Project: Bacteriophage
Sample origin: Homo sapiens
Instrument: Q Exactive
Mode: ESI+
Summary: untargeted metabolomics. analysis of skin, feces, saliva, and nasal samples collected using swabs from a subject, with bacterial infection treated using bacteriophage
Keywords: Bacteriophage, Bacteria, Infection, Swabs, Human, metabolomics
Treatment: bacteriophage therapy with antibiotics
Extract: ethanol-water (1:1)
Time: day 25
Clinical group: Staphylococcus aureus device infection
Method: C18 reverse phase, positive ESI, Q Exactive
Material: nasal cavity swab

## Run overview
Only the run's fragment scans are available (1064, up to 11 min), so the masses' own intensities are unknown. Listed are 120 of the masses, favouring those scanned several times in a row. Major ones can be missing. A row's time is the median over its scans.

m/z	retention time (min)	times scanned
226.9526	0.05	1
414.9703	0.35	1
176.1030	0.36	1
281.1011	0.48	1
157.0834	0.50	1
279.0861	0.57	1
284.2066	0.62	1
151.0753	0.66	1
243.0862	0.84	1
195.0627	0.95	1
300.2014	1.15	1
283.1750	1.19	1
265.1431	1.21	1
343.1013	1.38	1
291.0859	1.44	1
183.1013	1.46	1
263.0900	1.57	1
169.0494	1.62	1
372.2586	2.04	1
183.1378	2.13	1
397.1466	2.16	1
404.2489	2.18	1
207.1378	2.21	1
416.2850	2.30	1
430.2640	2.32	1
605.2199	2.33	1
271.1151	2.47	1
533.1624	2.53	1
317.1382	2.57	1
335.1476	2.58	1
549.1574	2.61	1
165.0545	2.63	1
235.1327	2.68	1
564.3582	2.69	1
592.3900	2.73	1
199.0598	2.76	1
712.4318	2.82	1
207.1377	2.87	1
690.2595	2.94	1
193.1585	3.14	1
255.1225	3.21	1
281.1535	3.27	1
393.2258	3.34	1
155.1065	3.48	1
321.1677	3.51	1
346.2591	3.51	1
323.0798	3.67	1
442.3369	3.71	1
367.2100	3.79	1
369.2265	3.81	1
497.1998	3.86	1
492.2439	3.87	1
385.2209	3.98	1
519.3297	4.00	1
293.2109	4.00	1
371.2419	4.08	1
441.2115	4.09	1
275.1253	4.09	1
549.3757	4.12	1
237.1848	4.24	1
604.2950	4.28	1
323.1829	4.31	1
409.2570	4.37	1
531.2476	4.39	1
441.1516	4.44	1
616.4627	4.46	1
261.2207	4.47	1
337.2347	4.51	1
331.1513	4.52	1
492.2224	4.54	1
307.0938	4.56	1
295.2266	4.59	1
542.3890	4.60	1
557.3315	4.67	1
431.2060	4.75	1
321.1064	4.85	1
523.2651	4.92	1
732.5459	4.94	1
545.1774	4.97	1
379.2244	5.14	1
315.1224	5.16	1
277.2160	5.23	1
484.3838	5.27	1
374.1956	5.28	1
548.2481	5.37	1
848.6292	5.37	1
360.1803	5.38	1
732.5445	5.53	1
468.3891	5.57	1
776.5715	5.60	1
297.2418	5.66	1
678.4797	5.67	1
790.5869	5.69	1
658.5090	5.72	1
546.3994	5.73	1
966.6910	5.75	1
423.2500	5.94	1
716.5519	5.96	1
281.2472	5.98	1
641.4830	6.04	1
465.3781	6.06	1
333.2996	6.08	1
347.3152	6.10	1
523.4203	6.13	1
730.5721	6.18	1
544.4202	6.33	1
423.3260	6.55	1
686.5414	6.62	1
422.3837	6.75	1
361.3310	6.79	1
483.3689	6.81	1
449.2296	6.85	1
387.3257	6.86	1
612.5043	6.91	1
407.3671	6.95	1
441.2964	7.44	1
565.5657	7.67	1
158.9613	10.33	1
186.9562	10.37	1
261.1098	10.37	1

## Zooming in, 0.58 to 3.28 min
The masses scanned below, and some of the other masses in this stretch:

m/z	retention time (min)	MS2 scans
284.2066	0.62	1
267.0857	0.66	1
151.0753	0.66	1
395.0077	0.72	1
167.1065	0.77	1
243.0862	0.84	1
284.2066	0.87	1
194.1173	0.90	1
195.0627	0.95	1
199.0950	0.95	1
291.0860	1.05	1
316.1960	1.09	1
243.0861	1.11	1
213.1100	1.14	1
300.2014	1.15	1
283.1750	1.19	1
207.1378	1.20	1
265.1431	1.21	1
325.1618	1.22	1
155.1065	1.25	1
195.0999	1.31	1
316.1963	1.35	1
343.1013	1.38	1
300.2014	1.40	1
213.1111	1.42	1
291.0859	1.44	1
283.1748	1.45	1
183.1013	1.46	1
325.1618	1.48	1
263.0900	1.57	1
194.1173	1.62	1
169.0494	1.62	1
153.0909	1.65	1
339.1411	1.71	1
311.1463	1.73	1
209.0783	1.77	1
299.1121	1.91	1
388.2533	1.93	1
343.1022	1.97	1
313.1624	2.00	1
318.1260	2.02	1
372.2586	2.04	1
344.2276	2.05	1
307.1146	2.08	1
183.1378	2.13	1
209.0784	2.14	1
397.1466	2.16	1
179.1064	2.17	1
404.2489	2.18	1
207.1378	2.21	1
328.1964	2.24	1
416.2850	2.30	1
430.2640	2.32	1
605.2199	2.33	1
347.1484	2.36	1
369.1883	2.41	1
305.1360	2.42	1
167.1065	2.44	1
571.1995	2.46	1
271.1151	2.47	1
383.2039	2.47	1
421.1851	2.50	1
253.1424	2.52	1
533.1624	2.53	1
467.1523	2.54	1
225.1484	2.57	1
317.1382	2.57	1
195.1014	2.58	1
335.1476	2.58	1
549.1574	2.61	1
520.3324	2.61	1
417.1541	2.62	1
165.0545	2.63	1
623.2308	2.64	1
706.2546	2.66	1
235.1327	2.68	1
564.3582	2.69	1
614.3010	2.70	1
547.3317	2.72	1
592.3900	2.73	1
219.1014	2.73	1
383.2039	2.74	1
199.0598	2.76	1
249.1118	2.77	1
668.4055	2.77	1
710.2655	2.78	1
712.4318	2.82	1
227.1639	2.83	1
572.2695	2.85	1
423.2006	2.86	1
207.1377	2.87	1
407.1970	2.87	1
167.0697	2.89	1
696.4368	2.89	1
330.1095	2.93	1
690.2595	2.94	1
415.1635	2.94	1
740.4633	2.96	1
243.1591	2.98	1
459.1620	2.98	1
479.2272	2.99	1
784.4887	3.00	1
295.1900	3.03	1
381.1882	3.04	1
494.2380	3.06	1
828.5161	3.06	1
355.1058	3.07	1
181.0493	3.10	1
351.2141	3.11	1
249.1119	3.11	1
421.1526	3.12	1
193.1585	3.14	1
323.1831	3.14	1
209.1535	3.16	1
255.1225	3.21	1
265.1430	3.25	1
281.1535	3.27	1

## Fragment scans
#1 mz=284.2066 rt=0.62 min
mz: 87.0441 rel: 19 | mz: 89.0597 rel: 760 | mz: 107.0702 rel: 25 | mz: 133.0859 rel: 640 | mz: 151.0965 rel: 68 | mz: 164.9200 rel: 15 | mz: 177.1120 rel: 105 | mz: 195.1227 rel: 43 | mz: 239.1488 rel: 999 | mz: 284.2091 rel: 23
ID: [M+NH4]+ of C12H26O6; best candidate, uncertain: 3,6,9,12,15-Pentaoxaheptadecan-1-ol, CCOCCOCCOCCOCCOCCO. Class: Organooxygen compounds.
Possible structures for C12H26O6 [M+NH4]+ (probability): 3,6,9,12,15-Pentaoxaheptadecan-1-ol, CCOCCOCCOCCOCCOCCO, p=55%; other, p=45%
Peak assignments: 89.0597: C4H9O2+; 133.0859: C6H13O3+; 151.0965: C6H15O4+; 195.1227: C8H19O5+; 239.1488: C10H23O6+; 284.2091: C12H30NO6+ (precursor)

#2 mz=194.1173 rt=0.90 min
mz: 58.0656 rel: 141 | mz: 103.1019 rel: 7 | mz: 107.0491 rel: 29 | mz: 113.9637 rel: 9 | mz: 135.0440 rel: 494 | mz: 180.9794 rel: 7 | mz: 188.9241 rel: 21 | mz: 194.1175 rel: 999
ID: Ion C11H16NO2+, likely [M]+ of C11H16NO2; structure open.
Possible structures for C11H16NO2 [M]+ (probability): (4-carboxyphenyl)methyl-trimethylazanium, C[N+](C)(C)Cc1ccc(C(=O)O)cc1, p=52%; (3-carboxyphenyl)methyl-trimethylazanium, C[N+](C)(C)Cc1cccc(C(=O)O)c1, p=6%; other, p=42%
Peak assignments: 58.0656: C3H8N+; 107.0491: C7H7O+; 135.0440: C8H7O2+; 194.1175: C11H16NO2+ (precursor)

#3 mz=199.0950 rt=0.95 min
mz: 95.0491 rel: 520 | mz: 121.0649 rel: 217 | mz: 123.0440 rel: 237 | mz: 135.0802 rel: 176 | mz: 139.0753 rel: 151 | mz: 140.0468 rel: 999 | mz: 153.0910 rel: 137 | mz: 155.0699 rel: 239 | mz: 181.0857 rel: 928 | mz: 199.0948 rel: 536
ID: Losses from the precursor: H2O to 181.0857, CH2O2 + H2O to 135.0802. Fragments with one fitting formula: 155.0699 C8H11O3+, 153.0910 C9H13O2+, 139.0753 C8H11O2+, 135.0802 C9H11O+, 123.0440 C7H7O2+, 121.0649 C8H9O+, 95.0491 C6H7O+.

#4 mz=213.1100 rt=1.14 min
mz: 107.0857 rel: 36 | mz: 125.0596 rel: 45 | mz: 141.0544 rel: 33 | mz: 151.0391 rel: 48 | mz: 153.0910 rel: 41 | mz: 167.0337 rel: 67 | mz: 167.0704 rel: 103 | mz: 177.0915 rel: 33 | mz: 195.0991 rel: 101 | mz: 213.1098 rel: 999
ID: Ion formula probably C9H18NaO4+. This spectrum alone may not be enough to confirm it.

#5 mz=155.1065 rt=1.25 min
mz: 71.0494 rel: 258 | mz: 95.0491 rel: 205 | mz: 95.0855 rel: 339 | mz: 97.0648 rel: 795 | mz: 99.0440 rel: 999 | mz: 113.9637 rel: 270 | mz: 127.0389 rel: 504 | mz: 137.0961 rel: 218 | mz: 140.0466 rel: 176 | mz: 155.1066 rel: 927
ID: Ion C9H15O2+, likely [M+H]+ of C9H14O2; structure open.
Peak assignments: 71.0494: C4H7O+; 95.0491: C6H7O+; 95.0855: C7H11+; 97.0648: C6H9O+; 99.0440: C5H7O2+; 137.0961: C9H13O+; 155.1066: C9H15O2+ (precursor)

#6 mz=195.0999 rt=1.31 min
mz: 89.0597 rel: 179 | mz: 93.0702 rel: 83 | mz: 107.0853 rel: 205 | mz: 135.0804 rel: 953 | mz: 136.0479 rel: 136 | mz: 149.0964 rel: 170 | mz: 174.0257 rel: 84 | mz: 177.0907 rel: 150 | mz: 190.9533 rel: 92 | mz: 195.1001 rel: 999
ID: Fragments with one fitting formula: 135.0804 C9H11O+, 107.0853 C8H11+, 89.0597 C4H9O2+. Possible markers: 89.0597 (polyethylene glycol unit).

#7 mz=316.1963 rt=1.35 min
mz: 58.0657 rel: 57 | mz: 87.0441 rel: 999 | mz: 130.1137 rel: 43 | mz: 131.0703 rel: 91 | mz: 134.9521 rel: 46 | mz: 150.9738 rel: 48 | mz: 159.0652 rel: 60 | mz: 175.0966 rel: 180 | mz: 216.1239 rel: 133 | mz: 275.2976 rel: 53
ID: Ion formula probably C12H30NO8+. Another ion of the same compound would help confirm this.
Peak assignments: 58.0657: C3H8N+; 87.0441: C4H7O2+; 131.0703: C6H11O3+; 159.0652: C7H11O4+; 216.1239: C10H18NO4+

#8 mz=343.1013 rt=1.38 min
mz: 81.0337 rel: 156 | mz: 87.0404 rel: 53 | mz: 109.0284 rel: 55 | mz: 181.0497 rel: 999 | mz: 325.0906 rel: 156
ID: Tentatively COc1cc(C(=O)OCC2OC(O)C(O)C(O)C2O)cc(OC)c1O or a related isomer (C15H20O10, [M+H-H2O]+). Class: Tannins.
Peak assignments: 81.0337: C5H5O+; 109.0284: C6H5O2+; 181.0497: C9H9O4+

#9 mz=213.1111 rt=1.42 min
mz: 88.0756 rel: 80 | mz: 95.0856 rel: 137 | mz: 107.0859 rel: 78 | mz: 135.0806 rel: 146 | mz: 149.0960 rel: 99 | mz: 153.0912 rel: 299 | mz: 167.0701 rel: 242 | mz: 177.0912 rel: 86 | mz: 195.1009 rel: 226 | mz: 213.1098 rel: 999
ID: Losses from the precursor: H2O to 195.1009, C2H6O to 167.0701, C2H4O2 to 153.0912, CH2O2 + H2O to 149.0960. Fragments with one fitting formula: 153.0912 C9H13O2+, 149.0960 C10H13O+, 135.0806 C9H11O+, 107.0859 C8H11+, 95.0856 C7H11+, 88.0756 C4H10NO+.

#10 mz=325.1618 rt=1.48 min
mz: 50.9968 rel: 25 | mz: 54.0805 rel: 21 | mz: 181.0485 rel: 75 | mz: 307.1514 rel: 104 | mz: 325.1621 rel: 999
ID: Ion formula probably C15H26NaO6+.

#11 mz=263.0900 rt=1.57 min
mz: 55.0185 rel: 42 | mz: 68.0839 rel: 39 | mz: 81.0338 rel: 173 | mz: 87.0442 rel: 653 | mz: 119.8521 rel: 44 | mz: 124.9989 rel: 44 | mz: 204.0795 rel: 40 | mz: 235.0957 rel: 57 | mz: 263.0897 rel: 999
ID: Fragments with one fitting formula: 87.0442 C4H7O2+, 81.0338 C5H5O+.

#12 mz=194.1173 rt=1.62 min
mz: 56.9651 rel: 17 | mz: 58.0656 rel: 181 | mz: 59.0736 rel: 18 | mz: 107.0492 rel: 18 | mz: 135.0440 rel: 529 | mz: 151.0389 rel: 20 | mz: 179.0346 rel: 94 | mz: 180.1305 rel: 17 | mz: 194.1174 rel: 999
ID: Ion C11H16NO2+, likely [M]+ of C11H16NO2; structure open.
Possible structures for C11H16NO2 [M]+ (probability): (4-carboxyphenyl)methyl-trimethylazanium, C[N+](C)(C)Cc1ccc(C(=O)O)cc1, p=51%; (3-carboxyphenyl)methyl-trimethylazanium, C[N+](C)(C)Cc1cccc(C(=O)O)c1, p=6%; other, p=43%
Peak assignments: 58.0656: C3H8N+; 135.0440: C8H7O2+; 194.1174: C11H16NO2+ (precursor)

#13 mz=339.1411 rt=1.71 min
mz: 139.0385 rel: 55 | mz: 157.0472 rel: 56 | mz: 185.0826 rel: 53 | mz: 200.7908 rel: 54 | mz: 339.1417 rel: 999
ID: Ion formula probably C15H24NaO7+.
Peak assignments: 139.0385: C7H7O3+; 157.0472: C5H10NaO4+; 339.1417: C15H24NaO7+ (precursor)

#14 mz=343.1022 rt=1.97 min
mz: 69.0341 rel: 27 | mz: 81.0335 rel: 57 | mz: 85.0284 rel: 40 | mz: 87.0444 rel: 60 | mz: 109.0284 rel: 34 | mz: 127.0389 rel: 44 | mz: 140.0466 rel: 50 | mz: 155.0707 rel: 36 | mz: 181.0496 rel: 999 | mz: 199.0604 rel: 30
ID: Tentatively COc1cc(C(=O)OCC2OC(O)C(O)C(O)C2O)cc(OC)c1O or a related isomer (C15H20O10, [M+H-H2O]+). Class: Tannins.
Peak assignments: 81.0335: C5H5O+; 85.0284: C4H5O2+; 87.0444: C4H7O2+; 127.0389: C6H7O3+; 181.0496: C9H9O4+

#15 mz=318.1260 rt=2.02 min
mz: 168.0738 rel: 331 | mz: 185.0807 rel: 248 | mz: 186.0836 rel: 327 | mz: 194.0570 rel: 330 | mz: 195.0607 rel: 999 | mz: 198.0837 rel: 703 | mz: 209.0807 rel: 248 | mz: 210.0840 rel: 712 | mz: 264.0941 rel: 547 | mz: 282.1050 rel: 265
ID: Composition C14H21O8+; not identified further. What was isolated is the M+1 isotope of that ion.

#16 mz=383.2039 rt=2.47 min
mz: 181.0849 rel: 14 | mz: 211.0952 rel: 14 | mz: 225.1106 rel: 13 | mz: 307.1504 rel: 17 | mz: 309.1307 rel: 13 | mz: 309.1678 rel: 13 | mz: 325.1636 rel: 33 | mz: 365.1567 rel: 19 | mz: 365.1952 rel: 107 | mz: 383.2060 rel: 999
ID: Ion formula probably C18H32NaO7+.

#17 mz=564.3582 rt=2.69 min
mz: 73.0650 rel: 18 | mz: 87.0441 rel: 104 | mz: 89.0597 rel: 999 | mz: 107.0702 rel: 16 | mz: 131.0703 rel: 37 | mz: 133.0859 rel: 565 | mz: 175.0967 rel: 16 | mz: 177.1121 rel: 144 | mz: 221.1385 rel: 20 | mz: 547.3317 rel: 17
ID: Putatively dodecaethylene glycol (C24H50O13, [M+NH4]+): OCCOCCOCCOCCOCCOCCOCCOCCOCCOCCOCCOCCO. Belongs to Organooxygen compounds.
Peak assignments: 73.0650: C4H9O+; 87.0441: C4H7O2+; 89.0597: C4H9O2+ from *CCOCCO; 131.0703: C6H11O3+; 133.0859: C6H13O3+ from *CCOCCOCCO; 175.0967: C8H15O4+; 177.1121: C8H17O4+ from *CCOCCOCCOCCO; 221.1385: C10H21O5+ from *CCOCCOCCOCCOCCO; 547.3317: C24H51O13+

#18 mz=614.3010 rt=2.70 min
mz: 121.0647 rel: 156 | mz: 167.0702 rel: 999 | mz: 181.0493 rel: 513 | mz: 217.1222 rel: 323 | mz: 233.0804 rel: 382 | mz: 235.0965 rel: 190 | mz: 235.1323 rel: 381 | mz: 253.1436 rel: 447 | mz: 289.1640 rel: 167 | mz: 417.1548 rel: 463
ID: Tentatively CC(CC=CCC(C)C(CC(=O)O)OC1OC(COC2OC(C)C(O)C(O)C2O)C(O)C(O)C1O)C(O)CC(=O)O or a related isomer (C26H44O15, [M+NH4]+).
Possible structures for C26H44O15 [M+NH4]+ (probability): CC(CC=CCC(C)C(CC(=O)O)OC1OC(COC2OC(C)C(O)C(O)C2O)C(O)C(O)C1O)C(O)CC(=O)O, p=11%; other, p=89%
Peak assignments: 121.0647: C8H9O+; 167.0702: C9H11O3+; 181.0493: C9H9O4+; 217.1222: C14H17O2+; 233.0804: C13H13O4+; 235.0965: C13H15O4+; 235.1323: C14H19O3+; 253.1436: C14H21O4+; 289.1640: C14H25O6+

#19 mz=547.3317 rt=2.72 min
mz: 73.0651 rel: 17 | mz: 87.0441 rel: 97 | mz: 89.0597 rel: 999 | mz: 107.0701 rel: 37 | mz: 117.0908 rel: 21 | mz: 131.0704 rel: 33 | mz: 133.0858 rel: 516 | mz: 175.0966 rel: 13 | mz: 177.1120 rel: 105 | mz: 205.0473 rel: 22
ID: Elutes with scan 17, and together they fit one molecule, C24H50O13, as [M+NH4]+ there and [M+H]+ here. [M+H]+ of C24H50O13; best candidate, uncertain: dodecaethylene glycol, OCCOCCOCCOCCOCCOCCOCCOCCOCCOCCOCCOCCO. Class: Organooxygen compounds.
Possible structures for C24H50O13 [M+H]+ (probability): dodecaethylene glycol, OCCOCCOCCOCCOCCOCCOCCOCCOCCOCCOCCOCCO, p=60%; other, p=40%
Peak assignments: 87.0441: C4H7O2+; 89.0597: C4H9O2+; 133.0858: C6H13O3+; 177.1120: C8H17O4+

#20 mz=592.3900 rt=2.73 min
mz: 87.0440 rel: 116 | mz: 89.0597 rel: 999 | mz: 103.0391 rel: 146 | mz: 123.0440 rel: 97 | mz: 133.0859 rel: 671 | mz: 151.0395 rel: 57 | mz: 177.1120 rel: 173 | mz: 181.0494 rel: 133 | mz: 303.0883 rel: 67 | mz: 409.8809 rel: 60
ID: Ion C26H58NO13+, likely [M+NH4]+ of C26H54O13; structure open. Class: Organooxygen compounds.
Peak assignments: 87.0440: C4H7O2+; 89.0597: C4H9O2+; 103.0391: C4H7O3+; 123.0440: C7H7O2+; 133.0859: C6H13O3+; 151.0395: C8H7O3+; 177.1120: C8H17O4+; 181.0494: C9H9O4+

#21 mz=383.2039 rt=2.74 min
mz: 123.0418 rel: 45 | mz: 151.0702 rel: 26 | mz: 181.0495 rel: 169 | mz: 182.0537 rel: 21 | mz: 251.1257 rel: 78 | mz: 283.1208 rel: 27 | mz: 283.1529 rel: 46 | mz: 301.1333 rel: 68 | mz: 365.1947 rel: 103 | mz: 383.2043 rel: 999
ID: Ion C18H32NaO7+, likely [M+Na]+ of C18H32O7; structure open. A better scan would help confirm this.
Peak assignments: 123.0418: C5H8NaO2+; 181.0495: C9H9O4+; 251.1257: C12H20NaO4+; 383.2043: C18H32NaO7+ (precursor)

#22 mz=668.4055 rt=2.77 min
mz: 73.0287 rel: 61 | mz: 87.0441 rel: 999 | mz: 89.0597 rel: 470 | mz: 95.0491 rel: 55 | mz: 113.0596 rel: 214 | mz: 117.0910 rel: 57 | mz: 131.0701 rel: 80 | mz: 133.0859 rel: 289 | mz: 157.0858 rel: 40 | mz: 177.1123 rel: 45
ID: Fragments with one fitting formula: 133.0859 C6H13O3+, 131.0701 C6H11O3+, 117.0910 C6H13O2+, 113.0596 C6H9O2+, 95.0491 C6H7O+, 89.0597 C4H9O2+, 87.0441 C4H7O2+, 73.0287 C3H5O2+. Possible markers: 133.0859 (polyethylene glycol unit), 89.0597 (polyethylene glycol unit).

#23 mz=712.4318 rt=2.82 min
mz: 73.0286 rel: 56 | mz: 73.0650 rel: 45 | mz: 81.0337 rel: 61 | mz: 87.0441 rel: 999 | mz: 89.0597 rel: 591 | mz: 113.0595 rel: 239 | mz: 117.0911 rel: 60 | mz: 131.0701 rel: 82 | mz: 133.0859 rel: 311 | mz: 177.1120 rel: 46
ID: Fragments with one fitting formula: 133.0859 C6H13O3+, 131.0701 C6H11O3+, 117.0911 C6H13O2+, 113.0595 C6H9O2+, 89.0597 C4H9O2+, 87.0441 C4H7O2+, 81.0337 C5H5O+, 73.0286 C3H5O2+. Possible markers: 133.0859 (polyethylene glycol unit), 89.0597 (polyethylene glycol unit).

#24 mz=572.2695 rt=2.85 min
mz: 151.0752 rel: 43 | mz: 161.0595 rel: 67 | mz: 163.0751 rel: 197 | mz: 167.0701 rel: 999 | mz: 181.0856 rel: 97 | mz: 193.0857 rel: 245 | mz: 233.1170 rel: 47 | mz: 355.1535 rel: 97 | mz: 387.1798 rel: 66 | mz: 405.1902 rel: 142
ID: Tentatively Ssioriside, COc1cc(CC(CO)C(COC2OCC(O)C(O)C2O)Cc2cc(OC)c(O)c(OC)c2)cc(OC)c1O or a related isomer (C27H38O12, [M+NH4]+). Class: Lignan glycosides.
Peak assignments: 151.0752: C9H11O2+; 161.0595: C10H9O2+; 163.0751: C10H11O2+; 167.0701: C9H11O3+; 181.0856: C10H13O3+; 193.0857: C11H13O3+; 233.1170: C14H17O3+; 405.1902: C22H29O7+

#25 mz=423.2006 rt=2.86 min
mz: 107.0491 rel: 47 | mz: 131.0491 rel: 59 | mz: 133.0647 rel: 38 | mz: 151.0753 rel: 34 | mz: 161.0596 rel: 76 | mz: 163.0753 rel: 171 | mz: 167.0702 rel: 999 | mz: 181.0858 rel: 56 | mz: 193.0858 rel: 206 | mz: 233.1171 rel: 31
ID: [M+H]+ of C22H30O8; best candidate, uncertain: 5,5'-Dimethoxysecoisolariciresinol, COc1cc(CC(CO)C(CO)Cc2cc(OC)c(O)c(OC)c2)cc(OC)c1O. Class: Dibenzylbutane lignans.
Possible structures for C22H30O8 [M+H]+ (probability): 5,5'-Dimethoxysecoisolariciresinol, COc1cc(CC(CO)C(CO)Cc2cc(OC)c(O)c(OC)c2)cc(OC)c1O, p=56%; COc1cc(CC(O)C(O)CC(O)CCc2cc(OC)c(O)c(OC)c2)ccc1O, p=4%; other, p=40%
Peak assignments: 107.0491: C7H7O+; 131.0491: C9H7O+; 161.0596: C10H9O2+; 163.0753: C10H11O2+; 167.0702: C9H11O3+; 181.0858: C10H13O3+; 193.0858: C11H13O3+

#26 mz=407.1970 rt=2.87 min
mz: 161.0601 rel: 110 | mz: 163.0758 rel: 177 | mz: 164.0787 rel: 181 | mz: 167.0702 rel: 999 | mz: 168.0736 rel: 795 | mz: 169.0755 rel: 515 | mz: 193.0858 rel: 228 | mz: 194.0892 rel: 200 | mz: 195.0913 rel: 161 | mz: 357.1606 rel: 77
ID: Ion formula probably C22H29O7+. What was isolated is the M+2 isotope of that ion.

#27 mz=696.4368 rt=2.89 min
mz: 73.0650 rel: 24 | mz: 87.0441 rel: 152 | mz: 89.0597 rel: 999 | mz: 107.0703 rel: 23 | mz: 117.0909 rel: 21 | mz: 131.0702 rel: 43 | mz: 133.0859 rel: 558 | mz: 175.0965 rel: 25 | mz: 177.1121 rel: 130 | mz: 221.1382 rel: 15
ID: Likely HO-PEG15-OH, OCCOCCOCCOCCOCCOCCOCCOCCOCCOCCOCCOCCOCCOCCOCCO (C30H62O16, [M+NH4]+). Class: Organooxygen compounds.
Possible structures for C30H62O16 [M+NH4]+ (probability): HO-PEG15-OH, OCCOCCOCCOCCOCCOCCOCCOCCOCCOCCOCCOCCOCCOCCOCCO, p=89%; other, p=11%
Peak assignments: 87.0441: C4H7O2+; 89.0597: C4H9O2+ from *CCOCCO; 131.0702: C6H11O3+; 133.0859: C6H13O3+ from *CCOCCOCCO; 177.1121: C8H17O4+ from *CCOCCOCCOCCO

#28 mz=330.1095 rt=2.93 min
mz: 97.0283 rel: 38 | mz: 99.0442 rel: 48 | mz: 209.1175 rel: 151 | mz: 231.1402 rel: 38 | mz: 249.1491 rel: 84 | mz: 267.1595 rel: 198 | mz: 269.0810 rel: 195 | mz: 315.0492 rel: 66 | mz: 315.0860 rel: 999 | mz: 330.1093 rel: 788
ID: Reads as metal adduct ion.

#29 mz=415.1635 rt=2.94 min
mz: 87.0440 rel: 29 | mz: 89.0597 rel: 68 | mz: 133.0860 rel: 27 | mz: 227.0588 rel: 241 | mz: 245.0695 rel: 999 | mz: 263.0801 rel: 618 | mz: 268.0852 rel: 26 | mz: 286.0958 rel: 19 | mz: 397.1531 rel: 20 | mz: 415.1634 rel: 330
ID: Fragments with one fitting formula: 89.0597 C4H9O2+.

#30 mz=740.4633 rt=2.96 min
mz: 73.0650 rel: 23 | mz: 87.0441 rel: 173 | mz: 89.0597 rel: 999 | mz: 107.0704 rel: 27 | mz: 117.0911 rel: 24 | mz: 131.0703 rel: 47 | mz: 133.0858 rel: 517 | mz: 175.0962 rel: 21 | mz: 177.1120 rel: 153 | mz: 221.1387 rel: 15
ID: Likely HO-PEG16-OH, OCCOCCOCCOCCOCCOCCOCCOCCOCCOCCOCCOCCOCCOCCOCCOCCO (C32H66O17, [M+NH4]+). Class: Organooxygen compounds.
Possible structures for C32H66O17 [M+NH4]+ (probability): HO-PEG16-OH, OCCOCCOCCOCCOCCOCCOCCOCCOCCOCCOCCOCCOCCOCCOCCOCCO, p=84%; other, p=16%
Peak assignments: 87.0441: C4H7O2+; 89.0597: C4H9O2+ from *CCOCCO; 131.0703: C6H11O3+; 133.0858: C6H13O3+ from *CCOCCOCCO; 177.1120: C8H17O4+ from *CCOCCOCCOCCO

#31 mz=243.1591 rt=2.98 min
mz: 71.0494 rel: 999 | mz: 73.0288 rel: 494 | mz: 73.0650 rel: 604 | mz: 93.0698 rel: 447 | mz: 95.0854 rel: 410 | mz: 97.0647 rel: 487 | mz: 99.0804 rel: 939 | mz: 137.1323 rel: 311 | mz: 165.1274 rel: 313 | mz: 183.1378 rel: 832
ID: Ion C13H23O4+, likely [M+H]+ of C13H22O4; structure open.
Peak assignments: 71.0494: C4H7O+; 73.0288: C3H5O2+; 73.0650: C4H9O+; 93.0698: C7H9+; 95.0854: C7H11+; 97.0647: C6H9O+; 99.0804: C6H11O+; 137.1323: C10H17+; 165.1274: C11H17O+; 183.1378: C11H19O2+

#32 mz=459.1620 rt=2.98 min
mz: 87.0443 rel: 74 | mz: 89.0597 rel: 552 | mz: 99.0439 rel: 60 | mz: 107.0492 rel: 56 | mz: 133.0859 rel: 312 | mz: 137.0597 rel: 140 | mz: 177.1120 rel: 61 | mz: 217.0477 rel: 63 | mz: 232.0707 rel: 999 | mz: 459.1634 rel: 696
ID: [M+Na]+ of C22H28O9; best candidate, uncertain: COc1cc(C(O)C(CO)Oc2c(OC)cc(C=CCO)cc2OC)cc(OC)c1O.
Possible structures for C22H28O9 [M+Na]+ (probability): COc1cc(C(O)C(CO)Oc2c(OC)cc(C=CCO)cc2OC)cc(OC)c1O, p=52%; other, p=48%
Peak assignments: 87.0443: C4H7O2+; 89.0597: C4H9O2+; 99.0439: C5H7O2+; 107.0492: C7H7O+; 133.0859: C6H13O3+; 137.0597: C8H9O2+; 177.1120: C8H17O4+; 217.0477: C10H10NaO4+; 232.0707: C11H13NaO4+•; 459.1634: C22H28NaO9+ (precursor)

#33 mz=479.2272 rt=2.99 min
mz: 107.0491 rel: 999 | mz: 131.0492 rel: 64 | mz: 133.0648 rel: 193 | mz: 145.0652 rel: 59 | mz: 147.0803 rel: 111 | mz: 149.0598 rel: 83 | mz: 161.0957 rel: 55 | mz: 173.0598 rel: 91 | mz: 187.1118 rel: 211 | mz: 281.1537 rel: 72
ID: Tentatively OCC1OC(OC(CCc2ccc(O)cc2)CC(O)CCc2ccc(O)cc2)C(O)C(O)C1O or a related isomer (C25H34O9, [M+H]+).
Peak assignments: 107.0491: C7H7O+; 131.0492: C9H7O+; 133.0648: C9H9O+; 145.0652: C10H9O+; 147.0803: C10H11O+; 149.0598: C9H9O2+; 161.0957: C11H13O+; 173.0598: C11H9O2+; 187.1118: C13H15O+; 281.1537: C19H21O2+

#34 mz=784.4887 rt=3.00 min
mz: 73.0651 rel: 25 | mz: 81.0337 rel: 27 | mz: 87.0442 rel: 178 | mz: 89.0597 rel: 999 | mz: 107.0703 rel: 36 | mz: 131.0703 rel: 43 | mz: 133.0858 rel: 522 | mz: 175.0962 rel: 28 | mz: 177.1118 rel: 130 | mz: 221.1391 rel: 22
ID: Likely HO-PEG17-OH, OCCOCCOCCOCCOCCOCCOCCOCCOCCOCCOCCOCCOCCOCCOCCOCCOCCO (C34H70O18, [M+NH4]+). Class: Organooxygen compounds.
Possible structures for C34H70O18 [M+NH4]+ (probability): HO-PEG17-OH, OCCOCCOCCOCCOCCOCCOCCOCCOCCOCCOCCOCCOCCOCCOCCOCCOCCO, p=87%; other, p=13%
Peak assignments: 87.0442: C4H7O2+; 89.0597: C4H9O2+ from *CCOCCO; 131.0703: C6H11O3+; 133.0858: C6H13O3+ from *CCOCCOCCO; 177.1118: C8H17O4+ from *CCOCCOCCOCCO

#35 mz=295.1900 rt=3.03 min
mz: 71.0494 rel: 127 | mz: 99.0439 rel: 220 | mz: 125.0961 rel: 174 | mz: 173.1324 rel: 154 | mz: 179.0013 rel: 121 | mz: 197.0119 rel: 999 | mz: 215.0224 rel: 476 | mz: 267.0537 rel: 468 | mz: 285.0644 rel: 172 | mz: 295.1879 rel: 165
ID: Ion C17H27O4+, likely [M+H]+ of C17H26O4; structure open. Some main peaks are unassigned, so the spectrum may be mixed.

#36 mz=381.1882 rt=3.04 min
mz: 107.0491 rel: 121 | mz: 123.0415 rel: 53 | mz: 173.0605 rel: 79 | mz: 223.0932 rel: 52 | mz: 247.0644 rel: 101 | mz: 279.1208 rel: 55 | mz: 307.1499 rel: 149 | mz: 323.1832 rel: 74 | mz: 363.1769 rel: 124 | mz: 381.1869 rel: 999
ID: Ion formula probably C18H30NaO7+.
Peak assignments: 107.0491: C7H7O+; 123.0415: C5H8NaO2+; 173.0605: C11H9O2+; 223.0932: C10H16NaO4+; 279.1208: C13H20NaO5+; 323.1832: C16H28NaO5+; 363.1769: C18H28NaO6+; 381.1869: C18H30NaO7+ (precursor)

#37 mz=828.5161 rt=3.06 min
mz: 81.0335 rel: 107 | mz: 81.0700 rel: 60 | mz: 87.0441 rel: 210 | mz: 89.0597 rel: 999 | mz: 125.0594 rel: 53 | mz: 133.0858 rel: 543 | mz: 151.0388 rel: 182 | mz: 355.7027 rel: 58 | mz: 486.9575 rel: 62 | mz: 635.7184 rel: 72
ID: [M+NH4]+ of C36H74O19; best candidate, uncertain: OCCOCCOCCOCCOCCOCCOCCOCCOCCOCCOCCOCCOCCOCCOCCOCCOCCOCCO. Class: Organooxygen compounds.
Possible structures for C36H74O19 [M+NH4]+ (probability): OCCOCCOCCOCCOCCOCCOCCOCCOCCOCCOCCOCCOCCOCCOCCOCCOCCOCCO, p=66%; other, p=34%
Peak assignments: 81.0335: C5H5O+; 81.0700: C6H9+; 87.0441: C4H7O2+; 89.0597: C4H9O2+; 125.0594: C7H9O2+; 133.0858: C6H13O3+; 151.0388: C8H7O3+

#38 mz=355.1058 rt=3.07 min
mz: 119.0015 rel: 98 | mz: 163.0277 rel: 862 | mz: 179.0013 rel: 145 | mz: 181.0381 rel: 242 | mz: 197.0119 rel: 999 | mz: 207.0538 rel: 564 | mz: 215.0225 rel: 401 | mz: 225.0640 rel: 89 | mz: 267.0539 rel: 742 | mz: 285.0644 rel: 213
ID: Reads as metal adduct ion.

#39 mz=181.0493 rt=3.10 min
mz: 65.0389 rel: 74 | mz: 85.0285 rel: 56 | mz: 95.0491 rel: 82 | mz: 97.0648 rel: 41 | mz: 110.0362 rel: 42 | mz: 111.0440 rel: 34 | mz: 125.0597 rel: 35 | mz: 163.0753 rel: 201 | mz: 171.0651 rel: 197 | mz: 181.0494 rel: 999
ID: Composition C9H9O4+; not identified further.
Peak assignments: 65.0389: C5H5+; 85.0285: C4H5O2+; 95.0491: C6H7O+; 97.0648: C6H9O+; 110.0362: C6H6O2+•; 111.0440: C6H7O2+; 125.0597: C7H9O2+; 181.0494: C9H9O4+ (precursor)

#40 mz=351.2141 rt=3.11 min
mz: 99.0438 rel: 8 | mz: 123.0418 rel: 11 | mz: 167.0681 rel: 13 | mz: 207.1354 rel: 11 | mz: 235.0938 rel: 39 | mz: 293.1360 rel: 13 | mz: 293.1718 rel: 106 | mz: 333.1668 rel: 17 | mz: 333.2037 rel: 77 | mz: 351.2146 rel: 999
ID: Ion formula probably C18H32NaO5+.
Peak assignments: 99.0438: C5H7O2+; 123.0418: C5H8NaO2+; 167.0681: C7H12NaO3+; 207.1354: C11H20NaO2+; 235.0938: C11H16NaO4+; 293.1360: C14H22NaO5+; 293.1718: C15H26NaO4+; 333.2037: C18H30NaO4+; 351.2146: C18H32NaO5+ (precursor)

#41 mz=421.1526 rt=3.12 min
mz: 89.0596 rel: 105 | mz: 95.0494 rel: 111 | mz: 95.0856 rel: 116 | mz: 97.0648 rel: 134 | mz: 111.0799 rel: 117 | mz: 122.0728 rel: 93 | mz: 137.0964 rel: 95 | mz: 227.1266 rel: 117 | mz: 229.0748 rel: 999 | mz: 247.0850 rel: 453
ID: Fragments with one fitting formula: 137.0964 C9H13O+, 111.0799 C7H11O+, 97.0648 C6H9O+, 95.0856 C7H11+, 95.0494 C6H7O+, 89.0596 C4H9O2+.

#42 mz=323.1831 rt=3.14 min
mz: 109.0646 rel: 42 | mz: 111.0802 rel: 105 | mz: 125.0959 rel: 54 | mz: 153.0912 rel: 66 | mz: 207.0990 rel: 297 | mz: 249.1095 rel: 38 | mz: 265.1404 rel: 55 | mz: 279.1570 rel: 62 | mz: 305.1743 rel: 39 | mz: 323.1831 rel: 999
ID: Ion formula probably C16H28NaO5+. Another ion of the same compound would help confirm this.
Peak assignments: 109.0646: C7H9O+; 111.0802: C7H11O+; 125.0959: C8H13O+; 153.0912: C9H13O2+; 207.0990: C10H16NaO3+; 249.1095: C12H18NaO4+; 265.1404: C13H22NaO4+; 279.1570: C14H24NaO4+; 323.1831: C16H28NaO5+ (precursor)

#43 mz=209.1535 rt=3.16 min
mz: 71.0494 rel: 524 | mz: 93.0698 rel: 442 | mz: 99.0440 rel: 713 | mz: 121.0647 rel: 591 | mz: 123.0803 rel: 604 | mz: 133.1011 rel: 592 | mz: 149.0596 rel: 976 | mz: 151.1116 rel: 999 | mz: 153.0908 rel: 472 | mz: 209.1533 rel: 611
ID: Ion C13H21O2+, likely [M+H]+ of C13H20O2; structure open.
Possible structures for C13H20O2 [M+H]+ (probability): CC(=O)C=CC12OC1(C)CCCC2(C)C, p=15%; 3,5,5-trimethyl-4-(3-oxobutyl)cyclohex-2-en-1-one, CC(=O)CCC1C(C)=CC(=O)CC1(C)C, p=9%; other, p=76%
Peak assignments: 71.0494: C4H7O+; 93.0698: C7H9+; 99.0440: C5H7O2+; 121.0647: C8H9O+; 123.0803: C8H11O+; 133.1011: C10H13+; 151.1116: C10H15O+; 153.0908: C9H13O2+; 209.1533: C13H21O2+ (precursor)

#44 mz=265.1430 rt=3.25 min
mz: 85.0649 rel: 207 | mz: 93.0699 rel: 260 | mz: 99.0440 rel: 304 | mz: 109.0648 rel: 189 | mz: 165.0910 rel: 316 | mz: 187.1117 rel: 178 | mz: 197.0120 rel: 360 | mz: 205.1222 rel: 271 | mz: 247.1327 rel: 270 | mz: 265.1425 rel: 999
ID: Composition C15H21O4+; not identified further. A better scan would help confirm this.
Peak assignments: 85.0649: C5H9O+; 93.0699: C7H9+; 99.0440: C5H7O2+; 109.0648: C7H9O+; 165.0910: C10H13O2+; 187.1117: C13H15O+; 205.1222: C13H17O2+; 247.1327: C15H19O3+; 265.1425: C15H21O4+ (precursor)

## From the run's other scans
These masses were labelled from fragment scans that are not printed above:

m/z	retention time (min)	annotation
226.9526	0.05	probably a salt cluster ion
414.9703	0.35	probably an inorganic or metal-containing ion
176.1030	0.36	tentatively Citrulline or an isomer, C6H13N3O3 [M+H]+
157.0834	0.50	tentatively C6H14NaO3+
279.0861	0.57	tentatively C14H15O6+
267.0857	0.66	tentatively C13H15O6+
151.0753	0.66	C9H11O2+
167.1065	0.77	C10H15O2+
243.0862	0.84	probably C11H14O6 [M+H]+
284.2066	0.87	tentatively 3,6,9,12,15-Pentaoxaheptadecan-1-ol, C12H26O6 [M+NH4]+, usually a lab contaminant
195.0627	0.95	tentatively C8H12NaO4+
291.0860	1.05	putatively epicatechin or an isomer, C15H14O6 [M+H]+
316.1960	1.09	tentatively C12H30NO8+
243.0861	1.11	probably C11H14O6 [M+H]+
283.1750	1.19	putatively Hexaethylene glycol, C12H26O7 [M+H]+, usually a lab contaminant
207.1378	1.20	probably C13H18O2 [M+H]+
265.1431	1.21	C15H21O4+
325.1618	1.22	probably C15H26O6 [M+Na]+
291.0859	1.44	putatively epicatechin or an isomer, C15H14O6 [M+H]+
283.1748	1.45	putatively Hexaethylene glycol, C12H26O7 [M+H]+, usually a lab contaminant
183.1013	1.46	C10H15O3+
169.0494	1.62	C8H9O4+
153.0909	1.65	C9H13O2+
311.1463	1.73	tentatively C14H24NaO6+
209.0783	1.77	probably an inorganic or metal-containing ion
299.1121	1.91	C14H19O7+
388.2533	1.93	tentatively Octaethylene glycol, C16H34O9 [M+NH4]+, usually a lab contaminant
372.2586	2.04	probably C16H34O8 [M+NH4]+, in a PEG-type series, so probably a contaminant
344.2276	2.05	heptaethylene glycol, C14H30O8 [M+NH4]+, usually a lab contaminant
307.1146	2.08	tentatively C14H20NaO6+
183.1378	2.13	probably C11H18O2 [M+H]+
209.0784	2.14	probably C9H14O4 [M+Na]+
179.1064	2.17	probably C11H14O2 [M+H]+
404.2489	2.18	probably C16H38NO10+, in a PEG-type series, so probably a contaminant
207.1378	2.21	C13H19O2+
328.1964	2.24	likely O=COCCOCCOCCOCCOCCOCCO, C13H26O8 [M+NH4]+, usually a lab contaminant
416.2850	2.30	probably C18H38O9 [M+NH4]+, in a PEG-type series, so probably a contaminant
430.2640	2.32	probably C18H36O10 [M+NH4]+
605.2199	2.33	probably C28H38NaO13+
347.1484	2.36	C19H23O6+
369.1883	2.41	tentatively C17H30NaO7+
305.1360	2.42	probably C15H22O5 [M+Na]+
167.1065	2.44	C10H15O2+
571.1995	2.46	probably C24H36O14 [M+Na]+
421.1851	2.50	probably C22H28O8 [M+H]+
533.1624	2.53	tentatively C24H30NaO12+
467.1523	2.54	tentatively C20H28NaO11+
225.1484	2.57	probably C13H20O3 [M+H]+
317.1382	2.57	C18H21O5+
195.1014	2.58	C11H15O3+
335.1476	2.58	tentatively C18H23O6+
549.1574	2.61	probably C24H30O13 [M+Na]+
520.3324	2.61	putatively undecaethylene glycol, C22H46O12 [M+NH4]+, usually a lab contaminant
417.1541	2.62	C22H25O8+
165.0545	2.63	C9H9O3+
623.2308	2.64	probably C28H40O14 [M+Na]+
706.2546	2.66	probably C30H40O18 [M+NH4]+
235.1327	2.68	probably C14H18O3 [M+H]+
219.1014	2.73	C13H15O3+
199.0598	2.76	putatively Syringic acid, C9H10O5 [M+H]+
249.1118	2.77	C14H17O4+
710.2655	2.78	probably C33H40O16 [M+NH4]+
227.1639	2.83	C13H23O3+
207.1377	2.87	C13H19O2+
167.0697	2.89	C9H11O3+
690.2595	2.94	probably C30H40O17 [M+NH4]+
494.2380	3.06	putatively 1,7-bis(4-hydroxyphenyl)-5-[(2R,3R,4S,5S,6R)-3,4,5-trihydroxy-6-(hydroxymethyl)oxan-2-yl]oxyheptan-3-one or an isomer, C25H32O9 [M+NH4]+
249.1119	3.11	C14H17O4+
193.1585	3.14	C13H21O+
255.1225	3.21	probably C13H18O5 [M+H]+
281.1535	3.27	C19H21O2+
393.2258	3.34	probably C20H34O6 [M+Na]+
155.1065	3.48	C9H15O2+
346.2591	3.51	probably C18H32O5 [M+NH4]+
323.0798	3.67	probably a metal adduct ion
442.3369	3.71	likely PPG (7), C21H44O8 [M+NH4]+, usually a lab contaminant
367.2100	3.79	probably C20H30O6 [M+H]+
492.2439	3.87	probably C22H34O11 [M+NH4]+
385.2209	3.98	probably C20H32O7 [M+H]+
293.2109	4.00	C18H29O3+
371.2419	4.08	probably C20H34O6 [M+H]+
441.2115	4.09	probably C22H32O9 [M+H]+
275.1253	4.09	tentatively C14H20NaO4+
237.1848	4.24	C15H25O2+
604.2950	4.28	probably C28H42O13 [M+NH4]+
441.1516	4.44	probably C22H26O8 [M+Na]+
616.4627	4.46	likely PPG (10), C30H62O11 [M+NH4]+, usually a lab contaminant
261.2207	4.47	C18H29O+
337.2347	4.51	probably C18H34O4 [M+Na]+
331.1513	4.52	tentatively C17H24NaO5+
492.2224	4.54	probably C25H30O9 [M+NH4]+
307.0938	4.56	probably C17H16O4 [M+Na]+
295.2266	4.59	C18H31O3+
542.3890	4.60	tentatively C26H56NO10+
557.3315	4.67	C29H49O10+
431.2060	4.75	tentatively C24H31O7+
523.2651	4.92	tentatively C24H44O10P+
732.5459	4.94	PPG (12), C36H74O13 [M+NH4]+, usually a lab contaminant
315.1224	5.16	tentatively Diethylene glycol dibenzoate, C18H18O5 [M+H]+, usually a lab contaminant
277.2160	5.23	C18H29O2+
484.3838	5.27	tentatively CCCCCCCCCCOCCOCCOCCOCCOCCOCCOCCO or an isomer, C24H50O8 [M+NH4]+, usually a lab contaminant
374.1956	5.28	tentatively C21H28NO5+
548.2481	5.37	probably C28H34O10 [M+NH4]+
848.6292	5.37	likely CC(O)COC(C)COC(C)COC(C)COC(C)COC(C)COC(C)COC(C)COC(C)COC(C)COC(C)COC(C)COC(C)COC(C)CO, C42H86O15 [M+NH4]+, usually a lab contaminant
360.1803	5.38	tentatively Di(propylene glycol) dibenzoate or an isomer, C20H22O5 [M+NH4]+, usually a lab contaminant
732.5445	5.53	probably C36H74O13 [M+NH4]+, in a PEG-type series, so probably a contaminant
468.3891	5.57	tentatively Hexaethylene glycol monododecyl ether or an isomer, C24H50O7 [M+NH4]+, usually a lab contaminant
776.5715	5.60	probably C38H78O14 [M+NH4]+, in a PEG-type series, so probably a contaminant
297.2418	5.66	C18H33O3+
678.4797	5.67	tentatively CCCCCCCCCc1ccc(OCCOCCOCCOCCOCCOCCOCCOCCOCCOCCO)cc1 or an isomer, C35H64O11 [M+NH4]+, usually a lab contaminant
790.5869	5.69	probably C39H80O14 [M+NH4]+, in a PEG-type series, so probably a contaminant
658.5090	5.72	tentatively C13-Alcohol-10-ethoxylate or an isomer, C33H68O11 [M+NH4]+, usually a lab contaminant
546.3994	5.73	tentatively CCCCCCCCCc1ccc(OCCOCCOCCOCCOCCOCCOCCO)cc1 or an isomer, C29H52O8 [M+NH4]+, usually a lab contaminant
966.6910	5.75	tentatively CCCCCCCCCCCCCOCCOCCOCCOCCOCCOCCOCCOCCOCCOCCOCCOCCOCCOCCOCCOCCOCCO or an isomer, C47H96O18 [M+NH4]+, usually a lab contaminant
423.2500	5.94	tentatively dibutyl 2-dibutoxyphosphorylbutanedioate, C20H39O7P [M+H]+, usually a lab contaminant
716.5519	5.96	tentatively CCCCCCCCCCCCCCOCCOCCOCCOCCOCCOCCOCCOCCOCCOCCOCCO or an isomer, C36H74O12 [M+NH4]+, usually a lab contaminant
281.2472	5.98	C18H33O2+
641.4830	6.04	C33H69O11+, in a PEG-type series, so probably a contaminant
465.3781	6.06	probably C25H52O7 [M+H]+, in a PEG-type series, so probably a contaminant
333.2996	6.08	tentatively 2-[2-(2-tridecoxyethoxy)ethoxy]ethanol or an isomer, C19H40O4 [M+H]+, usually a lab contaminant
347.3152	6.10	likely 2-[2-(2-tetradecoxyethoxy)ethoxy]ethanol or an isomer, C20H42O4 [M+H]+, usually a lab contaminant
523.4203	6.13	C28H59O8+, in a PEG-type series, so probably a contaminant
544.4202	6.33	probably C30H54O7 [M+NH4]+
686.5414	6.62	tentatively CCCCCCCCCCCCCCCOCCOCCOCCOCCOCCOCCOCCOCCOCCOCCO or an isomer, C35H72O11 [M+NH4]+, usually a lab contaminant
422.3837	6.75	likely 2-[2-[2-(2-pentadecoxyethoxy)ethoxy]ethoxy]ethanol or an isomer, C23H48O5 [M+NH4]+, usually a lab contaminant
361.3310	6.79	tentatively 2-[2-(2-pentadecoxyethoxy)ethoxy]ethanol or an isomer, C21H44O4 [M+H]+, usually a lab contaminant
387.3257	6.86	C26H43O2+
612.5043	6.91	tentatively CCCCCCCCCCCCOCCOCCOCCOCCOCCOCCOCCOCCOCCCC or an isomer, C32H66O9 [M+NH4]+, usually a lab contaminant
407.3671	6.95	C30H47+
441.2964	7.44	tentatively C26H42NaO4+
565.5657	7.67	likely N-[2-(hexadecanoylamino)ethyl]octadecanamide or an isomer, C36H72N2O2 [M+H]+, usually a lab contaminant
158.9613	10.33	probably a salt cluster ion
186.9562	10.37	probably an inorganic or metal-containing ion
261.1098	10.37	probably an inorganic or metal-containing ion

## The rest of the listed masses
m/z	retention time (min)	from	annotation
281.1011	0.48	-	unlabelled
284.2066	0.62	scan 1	tentatively 3,6,9,12,15-Pentaoxaheptadecan-1-ol, C12H26O6 [M+NH4]+, usually a lab contaminant
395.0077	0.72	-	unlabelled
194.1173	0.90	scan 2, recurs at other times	probably C11H16NO2 [M]+ (perhaps background, or a peak's tail)
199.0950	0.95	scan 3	unlabelled
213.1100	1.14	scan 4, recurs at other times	tentatively C9H18NaO4+ (perhaps background, or a peak's tail)
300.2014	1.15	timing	probably [M+NH4]+ of the molecule that gives 283.1750 (putatively Hexaethylene glycol), usually a lab contaminant
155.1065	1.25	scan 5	probably C9H14O2 [M+H]+
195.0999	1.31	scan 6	unlabelled
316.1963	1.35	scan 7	tentatively C12H30NO8+
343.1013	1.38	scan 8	tentatively COc1cc(C(=O)OCC2OC(O)C(O)C(O)C2O)cc(OC)c1O or an isomer, C15H20O10 [M+H-H2O]+
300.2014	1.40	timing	probably [M+NH4]+ of the molecule that gives 283.1748 (putatively Hexaethylene glycol), usually a lab contaminant
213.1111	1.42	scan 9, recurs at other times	unlabelled (perhaps background, or a peak's tail)
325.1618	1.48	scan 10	tentatively C15H26NaO6+
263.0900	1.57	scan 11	unlabelled
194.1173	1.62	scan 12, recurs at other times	probably C11H16NO2 [M]+ (perhaps background, or a peak's tail)
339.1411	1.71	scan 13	tentatively C15H24NaO7+
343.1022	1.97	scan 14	tentatively COc1cc(C(=O)OCC2OC(O)C(O)C(O)C2O)cc(OC)c1O or an isomer, C15H20O10 [M+H-H2O]+
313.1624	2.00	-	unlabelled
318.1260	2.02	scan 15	perhaps an isotope peak of C14H21O8+
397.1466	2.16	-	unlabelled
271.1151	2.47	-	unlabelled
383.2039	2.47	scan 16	tentatively C18H32NaO7+
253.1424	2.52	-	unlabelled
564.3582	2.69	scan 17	putatively dodecaethylene glycol, C24H50O13 [M+NH4]+, usually a lab contaminant
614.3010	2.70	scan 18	tentatively CC(CC=CCC(C)C(CC(=O)O)OC1OC(COC2OC(C)C(O)C(O)C2O)C(O)C(O)C1O)C(O)CC(=O)O or an isomer, C26H44O15 [M+NH4]+
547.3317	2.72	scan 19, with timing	probably [M+H]+ of the molecule that gives 564.3582 (putatively dodecaethylene glycol), usually a lab contaminant
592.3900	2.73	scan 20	probably C26H54O13 [M+NH4]+, in a PEG-type series, so probably a contaminant
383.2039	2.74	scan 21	probably C18H32O7 [M+Na]+
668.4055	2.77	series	probably an ethoxylated polymer, one of a series 44.026 Da apart in neutral mass
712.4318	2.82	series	probably an ethoxylated polymer, one of a series 44.026 Da apart in neutral mass
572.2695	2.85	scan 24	tentatively Ssioriside or an isomer, C27H38O12 [M+NH4]+
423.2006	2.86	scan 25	tentatively 5,5'-Dimethoxysecoisolariciresinol, C22H30O8 [M+H]+
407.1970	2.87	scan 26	perhaps an isotope peak of C22H29O7+
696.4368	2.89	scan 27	likely HO-PEG15-OH, C30H62O16 [M+NH4]+, usually a lab contaminant
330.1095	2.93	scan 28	probably a metal adduct ion
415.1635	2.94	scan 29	unlabelled
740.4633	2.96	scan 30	likely HO-PEG16-OH, C32H66O17 [M+NH4]+, usually a lab contaminant
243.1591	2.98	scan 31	probably C13H22O4 [M+H]+
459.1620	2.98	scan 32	tentatively COc1cc(C(O)C(CO)Oc2c(OC)cc(C=CCO)cc2OC)cc(OC)c1O, C22H28O9 [M+Na]+
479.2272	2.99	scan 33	tentatively OCC1OC(OC(CCc2ccc(O)cc2)CC(O)CCc2ccc(O)cc2)C(O)C(O)C1O or an isomer, C25H34O9 [M+H]+
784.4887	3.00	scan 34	likely HO-PEG17-OH, C34H70O18 [M+NH4]+, usually a lab contaminant
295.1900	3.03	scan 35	probably C17H26O4 [M+H]+ (the spectrum may be mixed)
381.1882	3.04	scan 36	tentatively C18H30NaO7+
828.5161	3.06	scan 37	tentatively OCCOCCOCCOCCOCCOCCOCCOCCOCCOCCOCCOCCOCCOCCOCCOCCOCCOCCO, C36H74O19 [M+NH4]+, usually a lab contaminant
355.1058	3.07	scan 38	probably a metal adduct ion
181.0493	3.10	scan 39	C9H9O4+
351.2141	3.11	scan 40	tentatively C18H32NaO5+
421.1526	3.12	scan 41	unlabelled
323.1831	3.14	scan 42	tentatively C16H28NaO5+
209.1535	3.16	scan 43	probably C13H20O2 [M+H]+
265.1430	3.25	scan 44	probably C15H21O4+
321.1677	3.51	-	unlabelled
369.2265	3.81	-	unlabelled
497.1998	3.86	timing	probably [M+Na]+ of the molecule that gives 492.2439 (C22H34O11)
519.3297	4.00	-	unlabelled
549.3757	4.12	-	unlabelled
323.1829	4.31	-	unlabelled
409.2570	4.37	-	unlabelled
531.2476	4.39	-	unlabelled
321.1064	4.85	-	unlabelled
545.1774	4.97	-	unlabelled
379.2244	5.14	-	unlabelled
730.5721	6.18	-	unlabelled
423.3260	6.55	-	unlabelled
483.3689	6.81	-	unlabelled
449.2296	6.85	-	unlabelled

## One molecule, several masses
- At 1.19 min, 2 masses probably come from one molecule, putatively Hexaethylene glycol (C12H26O7), usually a lab contaminant: 283.1750 [M+H]+ and 300.2014 [M+NH4]+.
- At 1.45 min, 2 masses probably come from one molecule, putatively Hexaethylene glycol (C12H26O7), usually a lab contaminant: 283.1748 [M+H]+ and 300.2014 [M+NH4]+.
- At 2.69 min, 2 masses probably come from one molecule, putatively dodecaethylene glycol (C24H50O13), usually a lab contaminant: 564.3582 [M+NH4]+ and 547.3317 [M+H]+.
- At 3.87 min, 2 masses probably come from one molecule, C22H34O11: 492.2439 [M+NH4]+ and 497.1998 [M+Na]+.